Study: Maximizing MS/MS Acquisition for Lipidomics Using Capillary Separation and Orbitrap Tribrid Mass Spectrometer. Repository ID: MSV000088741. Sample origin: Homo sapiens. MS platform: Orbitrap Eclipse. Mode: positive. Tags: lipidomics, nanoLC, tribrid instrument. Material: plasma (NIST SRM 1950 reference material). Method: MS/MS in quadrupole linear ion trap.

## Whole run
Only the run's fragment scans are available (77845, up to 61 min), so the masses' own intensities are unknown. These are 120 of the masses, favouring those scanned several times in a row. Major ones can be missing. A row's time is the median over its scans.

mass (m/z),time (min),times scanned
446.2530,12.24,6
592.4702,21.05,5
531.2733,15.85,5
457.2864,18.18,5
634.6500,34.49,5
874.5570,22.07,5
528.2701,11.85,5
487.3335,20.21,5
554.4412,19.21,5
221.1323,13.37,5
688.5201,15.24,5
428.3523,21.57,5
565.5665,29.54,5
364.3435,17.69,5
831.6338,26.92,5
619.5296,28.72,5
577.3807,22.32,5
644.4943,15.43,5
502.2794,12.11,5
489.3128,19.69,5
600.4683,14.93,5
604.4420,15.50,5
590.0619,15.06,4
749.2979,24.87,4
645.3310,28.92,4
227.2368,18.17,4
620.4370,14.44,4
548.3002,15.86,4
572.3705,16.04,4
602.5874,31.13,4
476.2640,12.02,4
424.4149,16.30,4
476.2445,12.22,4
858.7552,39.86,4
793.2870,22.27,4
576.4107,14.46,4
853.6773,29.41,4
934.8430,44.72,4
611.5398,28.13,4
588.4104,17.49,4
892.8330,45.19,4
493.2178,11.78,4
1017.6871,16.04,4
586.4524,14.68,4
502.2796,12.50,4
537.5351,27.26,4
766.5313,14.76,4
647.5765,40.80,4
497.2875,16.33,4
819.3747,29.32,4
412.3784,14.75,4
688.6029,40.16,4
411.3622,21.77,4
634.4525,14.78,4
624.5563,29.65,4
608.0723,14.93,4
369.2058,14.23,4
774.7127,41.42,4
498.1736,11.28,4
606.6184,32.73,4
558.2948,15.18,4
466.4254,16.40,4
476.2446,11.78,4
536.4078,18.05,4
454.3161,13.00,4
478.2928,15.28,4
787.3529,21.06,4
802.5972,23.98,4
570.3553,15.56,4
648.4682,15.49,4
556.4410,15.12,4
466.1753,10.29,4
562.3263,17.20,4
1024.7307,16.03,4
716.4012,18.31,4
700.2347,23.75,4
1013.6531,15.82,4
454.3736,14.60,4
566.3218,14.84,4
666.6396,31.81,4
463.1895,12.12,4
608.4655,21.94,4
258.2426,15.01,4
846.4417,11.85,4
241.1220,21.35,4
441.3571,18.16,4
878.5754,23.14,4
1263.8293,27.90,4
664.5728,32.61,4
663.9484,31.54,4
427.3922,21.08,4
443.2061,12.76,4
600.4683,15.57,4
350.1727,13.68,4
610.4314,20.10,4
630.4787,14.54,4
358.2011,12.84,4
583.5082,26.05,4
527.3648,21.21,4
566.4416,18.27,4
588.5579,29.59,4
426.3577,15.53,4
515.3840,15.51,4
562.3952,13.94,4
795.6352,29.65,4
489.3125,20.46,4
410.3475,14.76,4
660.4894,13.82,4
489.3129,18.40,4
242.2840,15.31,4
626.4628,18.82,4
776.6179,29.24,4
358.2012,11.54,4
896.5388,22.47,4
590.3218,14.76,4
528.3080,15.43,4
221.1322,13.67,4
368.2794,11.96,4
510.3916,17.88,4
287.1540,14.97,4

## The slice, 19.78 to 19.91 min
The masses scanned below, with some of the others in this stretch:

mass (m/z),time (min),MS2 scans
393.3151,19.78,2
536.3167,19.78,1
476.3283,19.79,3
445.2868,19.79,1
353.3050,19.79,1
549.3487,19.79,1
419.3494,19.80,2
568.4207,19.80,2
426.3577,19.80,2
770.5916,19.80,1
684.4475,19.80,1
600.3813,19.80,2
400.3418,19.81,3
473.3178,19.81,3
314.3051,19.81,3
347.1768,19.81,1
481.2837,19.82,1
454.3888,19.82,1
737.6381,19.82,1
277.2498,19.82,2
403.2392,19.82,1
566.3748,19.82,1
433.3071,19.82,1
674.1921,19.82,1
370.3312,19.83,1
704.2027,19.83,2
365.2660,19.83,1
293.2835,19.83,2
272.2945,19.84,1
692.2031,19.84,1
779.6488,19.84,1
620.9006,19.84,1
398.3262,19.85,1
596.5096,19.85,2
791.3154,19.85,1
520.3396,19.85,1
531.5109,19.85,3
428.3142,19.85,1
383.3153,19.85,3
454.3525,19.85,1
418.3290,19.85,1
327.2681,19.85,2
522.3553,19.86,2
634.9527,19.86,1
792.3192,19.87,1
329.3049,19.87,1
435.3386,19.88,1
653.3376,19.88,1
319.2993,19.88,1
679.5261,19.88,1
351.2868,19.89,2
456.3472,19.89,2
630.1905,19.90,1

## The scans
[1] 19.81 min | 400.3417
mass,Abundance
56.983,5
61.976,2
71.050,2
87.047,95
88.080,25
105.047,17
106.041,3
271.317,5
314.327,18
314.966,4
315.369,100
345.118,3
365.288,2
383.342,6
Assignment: Best ion formula, uncertain: C23H46NO4+. Some main peaks are unassigned, so the spectrum may be mixed.

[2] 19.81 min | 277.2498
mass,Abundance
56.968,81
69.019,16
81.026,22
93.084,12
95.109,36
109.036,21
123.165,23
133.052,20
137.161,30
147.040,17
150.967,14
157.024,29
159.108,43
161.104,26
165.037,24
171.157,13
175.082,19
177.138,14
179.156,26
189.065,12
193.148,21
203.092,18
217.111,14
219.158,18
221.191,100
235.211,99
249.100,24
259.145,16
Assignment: Best ion formula, uncertain: C17H34NaO+. This ion alone may not settle the call. Some main peaks are unassigned, so the spectrum may be mixed.

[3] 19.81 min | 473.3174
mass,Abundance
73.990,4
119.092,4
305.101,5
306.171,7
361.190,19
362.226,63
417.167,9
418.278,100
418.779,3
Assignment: Best ion formula, uncertain: C29H46O3P+. A better scan would help confirm this. (p = 0.71).
Structure candidates for C29H45O3P [M+H]+, most likely first: 0.20 CC(C)(C)c1ccc(OP(C)(=O)Oc2ccc(C(C)(C)C)cc2C(C)(C)C)c(C(C)(C)C)c1; 0.07 bis(2,4-ditert-butylphenyl) methyl phosphite, COP(Oc1ccc(C(C)(C)C)cc1C(C)(C)C)Oc1ccc(C(C)(C)C)cc1C(C)(C)C; 0.03 Cc1cc(C(C)(C)C)c(OP(O)Oc2ccc(C(C)(C)C)cc2C(C)(C)C)c(C(C)(C)C)c1; 0.70 something else

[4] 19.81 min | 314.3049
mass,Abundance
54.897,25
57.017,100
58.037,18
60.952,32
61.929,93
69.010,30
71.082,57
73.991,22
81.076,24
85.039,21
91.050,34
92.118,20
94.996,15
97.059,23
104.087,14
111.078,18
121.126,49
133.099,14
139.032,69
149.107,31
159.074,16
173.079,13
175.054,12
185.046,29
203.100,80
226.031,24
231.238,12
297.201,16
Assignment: Best ion formula, uncertain: C19H40NO2+. A better scan would help confirm this. Some main peaks are unassigned, so the spectrum may be mixed.

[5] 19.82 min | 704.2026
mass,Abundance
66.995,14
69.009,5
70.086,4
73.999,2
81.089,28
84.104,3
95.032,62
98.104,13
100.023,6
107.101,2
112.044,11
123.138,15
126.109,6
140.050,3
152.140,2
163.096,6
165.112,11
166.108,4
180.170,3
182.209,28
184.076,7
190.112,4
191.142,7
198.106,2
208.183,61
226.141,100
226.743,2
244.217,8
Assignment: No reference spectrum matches. No confident formula.

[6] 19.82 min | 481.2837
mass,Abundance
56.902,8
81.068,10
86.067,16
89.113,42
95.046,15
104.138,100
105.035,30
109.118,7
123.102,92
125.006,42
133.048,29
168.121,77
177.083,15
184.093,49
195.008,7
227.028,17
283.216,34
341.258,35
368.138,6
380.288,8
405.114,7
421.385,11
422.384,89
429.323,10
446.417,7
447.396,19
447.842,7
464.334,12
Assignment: Best ion formula, uncertain: C28H43NaO3P+. This ion alone may not settle the call. Some main peaks are unassigned, so the spectrum may be mixed.

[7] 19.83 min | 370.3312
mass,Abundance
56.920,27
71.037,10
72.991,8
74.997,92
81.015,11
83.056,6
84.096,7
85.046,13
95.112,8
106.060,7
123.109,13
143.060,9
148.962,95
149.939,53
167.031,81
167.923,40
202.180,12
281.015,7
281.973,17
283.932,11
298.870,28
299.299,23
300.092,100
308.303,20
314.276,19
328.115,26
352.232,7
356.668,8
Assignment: Best ion formula, uncertain: C22H44NO3+. Some main peaks are unassigned, so the spectrum may be mixed.

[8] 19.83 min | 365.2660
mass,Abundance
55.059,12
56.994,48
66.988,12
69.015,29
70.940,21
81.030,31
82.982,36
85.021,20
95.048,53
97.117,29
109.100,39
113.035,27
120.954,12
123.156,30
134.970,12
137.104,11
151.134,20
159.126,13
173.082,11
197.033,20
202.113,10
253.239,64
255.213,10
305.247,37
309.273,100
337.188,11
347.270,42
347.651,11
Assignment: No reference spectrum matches. No confident formula.

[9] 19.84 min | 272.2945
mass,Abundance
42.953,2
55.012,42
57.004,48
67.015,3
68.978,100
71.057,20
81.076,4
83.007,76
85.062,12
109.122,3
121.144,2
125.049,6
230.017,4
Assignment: Composition C17H38NO+; not identified further. A better scan would help confirm this. Some main peaks are unassigned, so the spectrum may be mixed.

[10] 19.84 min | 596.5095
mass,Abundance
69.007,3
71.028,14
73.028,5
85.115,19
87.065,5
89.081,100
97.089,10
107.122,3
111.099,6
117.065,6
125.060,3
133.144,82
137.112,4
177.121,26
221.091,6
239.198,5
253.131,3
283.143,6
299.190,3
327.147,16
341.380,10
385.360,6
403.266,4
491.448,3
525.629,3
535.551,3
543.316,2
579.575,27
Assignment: Composition C32H70NO8+; not identified further. A better scan would help confirm this. Some main peaks are unassigned, so the spectrum may be mixed.

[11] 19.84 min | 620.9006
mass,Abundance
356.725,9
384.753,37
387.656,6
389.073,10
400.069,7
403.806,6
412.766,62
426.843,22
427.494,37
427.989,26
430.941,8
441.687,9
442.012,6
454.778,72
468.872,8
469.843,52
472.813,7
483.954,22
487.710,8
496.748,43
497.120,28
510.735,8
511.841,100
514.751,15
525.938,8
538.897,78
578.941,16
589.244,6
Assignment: Reads as inorganic or metal-containing ion. (p = 0.65)

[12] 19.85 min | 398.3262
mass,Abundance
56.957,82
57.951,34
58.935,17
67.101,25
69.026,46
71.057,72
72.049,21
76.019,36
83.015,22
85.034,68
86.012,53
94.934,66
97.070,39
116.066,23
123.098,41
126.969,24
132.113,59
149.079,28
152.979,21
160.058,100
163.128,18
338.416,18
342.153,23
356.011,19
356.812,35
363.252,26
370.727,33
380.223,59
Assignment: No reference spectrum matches. No confident formula.

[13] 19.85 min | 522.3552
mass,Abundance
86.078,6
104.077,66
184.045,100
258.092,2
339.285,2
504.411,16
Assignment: Best ion formula, uncertain: C26H53NO7P+.

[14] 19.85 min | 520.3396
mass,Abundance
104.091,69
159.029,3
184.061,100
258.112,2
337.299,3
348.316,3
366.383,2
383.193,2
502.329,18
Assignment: Best ion formula, uncertain: C26H51NO7P+. A better scan would help confirm this.

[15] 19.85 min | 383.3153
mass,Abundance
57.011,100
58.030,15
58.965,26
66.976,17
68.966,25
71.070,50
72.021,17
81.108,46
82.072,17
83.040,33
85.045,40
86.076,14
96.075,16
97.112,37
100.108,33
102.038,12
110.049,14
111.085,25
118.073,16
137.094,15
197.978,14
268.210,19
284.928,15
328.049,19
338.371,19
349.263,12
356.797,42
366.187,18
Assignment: Composition C23H43O4+; not identified further. A better scan would help confirm this. Some main peaks are unassigned, so the spectrum may be mixed.

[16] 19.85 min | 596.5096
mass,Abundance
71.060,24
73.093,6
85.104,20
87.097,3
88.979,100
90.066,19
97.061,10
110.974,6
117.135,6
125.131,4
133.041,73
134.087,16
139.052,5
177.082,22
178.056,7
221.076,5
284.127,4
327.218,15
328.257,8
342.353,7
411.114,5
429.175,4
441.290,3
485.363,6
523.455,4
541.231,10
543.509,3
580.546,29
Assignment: Composition C32H70NO8+; not identified further. A better scan would help confirm this. Some main peaks are unassigned, so the spectrum may be mixed.

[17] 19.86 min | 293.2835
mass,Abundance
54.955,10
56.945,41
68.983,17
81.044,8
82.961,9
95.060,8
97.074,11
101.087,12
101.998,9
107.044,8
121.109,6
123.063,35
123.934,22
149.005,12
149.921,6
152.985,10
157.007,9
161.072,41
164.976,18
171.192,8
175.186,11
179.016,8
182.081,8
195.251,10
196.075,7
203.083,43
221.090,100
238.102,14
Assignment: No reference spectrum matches. No confident formula.

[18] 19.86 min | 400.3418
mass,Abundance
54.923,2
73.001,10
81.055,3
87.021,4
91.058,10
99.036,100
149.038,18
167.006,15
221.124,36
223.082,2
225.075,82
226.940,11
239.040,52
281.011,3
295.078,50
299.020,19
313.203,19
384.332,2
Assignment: Best ion formula, uncertain: C23H46NO4+. Some main peaks are unassigned, so the spectrum may be mixed.

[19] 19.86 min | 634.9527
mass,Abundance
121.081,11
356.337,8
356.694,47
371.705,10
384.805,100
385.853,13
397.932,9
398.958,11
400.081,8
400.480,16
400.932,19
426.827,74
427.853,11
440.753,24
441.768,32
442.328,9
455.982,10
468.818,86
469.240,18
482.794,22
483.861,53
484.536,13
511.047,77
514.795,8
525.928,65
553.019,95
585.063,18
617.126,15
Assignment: Reads as inorganic or metal-containing ion. (p = 0.65)

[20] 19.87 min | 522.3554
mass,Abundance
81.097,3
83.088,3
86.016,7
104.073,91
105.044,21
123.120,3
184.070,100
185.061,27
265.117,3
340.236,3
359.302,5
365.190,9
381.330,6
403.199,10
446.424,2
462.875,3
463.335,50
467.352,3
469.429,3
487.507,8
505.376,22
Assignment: Best ion formula, uncertain: C26H53NO7P+. Some main peaks are unassigned, so the spectrum may be mixed.

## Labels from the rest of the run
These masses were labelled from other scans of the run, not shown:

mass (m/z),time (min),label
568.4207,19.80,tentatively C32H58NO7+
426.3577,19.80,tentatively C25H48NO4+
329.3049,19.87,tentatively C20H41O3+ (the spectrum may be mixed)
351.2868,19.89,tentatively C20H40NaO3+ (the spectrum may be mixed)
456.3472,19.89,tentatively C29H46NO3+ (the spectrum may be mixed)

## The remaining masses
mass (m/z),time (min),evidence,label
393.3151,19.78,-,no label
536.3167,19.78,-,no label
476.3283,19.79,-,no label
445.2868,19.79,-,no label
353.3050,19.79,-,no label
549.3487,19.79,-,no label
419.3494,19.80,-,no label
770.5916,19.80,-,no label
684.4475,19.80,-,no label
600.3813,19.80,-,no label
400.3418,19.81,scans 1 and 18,tentatively C23H46NO4+ (the spectrum may be mixed)
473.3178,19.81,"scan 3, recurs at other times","tentatively C29H46O3P+ (perhaps background, or a peak's tail)"
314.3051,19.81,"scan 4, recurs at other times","tentatively C19H40NO2+ (the spectrum may be mixed) (perhaps background, or a peak's tail)"
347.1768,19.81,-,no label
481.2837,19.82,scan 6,tentatively C28H43NaO3P+ (the spectrum may be mixed)
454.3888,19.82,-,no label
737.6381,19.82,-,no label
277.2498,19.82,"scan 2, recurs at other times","tentatively C17H34NaO+ (the spectrum may be mixed) (perhaps background, or a peak's tail)"
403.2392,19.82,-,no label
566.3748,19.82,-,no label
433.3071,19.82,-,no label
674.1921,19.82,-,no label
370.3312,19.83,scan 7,tentatively C22H44NO3+ (the spectrum may be mixed)
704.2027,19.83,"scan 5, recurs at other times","no label (perhaps background, or a peak's tail)"
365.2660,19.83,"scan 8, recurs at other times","no label (perhaps background, or a peak's tail)"
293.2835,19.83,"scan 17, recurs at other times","no label (perhaps background, or a peak's tail)"
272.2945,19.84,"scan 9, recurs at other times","probably C17H38NO+ (the spectrum may be mixed) (perhaps background, or a peak's tail)"
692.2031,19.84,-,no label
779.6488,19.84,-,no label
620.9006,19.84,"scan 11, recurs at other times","probably an inorganic or metal-containing ion (perhaps background, or a peak's tail)"
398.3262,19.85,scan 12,no label
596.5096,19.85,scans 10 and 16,probably C32H70NO8+ (the spectrum may be mixed)
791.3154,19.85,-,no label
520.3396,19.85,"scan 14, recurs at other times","tentatively C26H51NO7P+ (perhaps background, or a peak's tail)"
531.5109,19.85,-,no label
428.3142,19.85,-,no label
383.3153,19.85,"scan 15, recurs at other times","probably C23H43O4+ (the spectrum may be mixed) (perhaps background, or a peak's tail)"
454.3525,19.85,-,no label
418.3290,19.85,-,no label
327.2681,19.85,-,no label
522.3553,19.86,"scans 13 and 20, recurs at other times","tentatively C26H53NO7P+ (perhaps background, or a peak's tail)"
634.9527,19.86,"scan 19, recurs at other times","probably an inorganic or metal-containing ion (perhaps background, or a peak's tail)"
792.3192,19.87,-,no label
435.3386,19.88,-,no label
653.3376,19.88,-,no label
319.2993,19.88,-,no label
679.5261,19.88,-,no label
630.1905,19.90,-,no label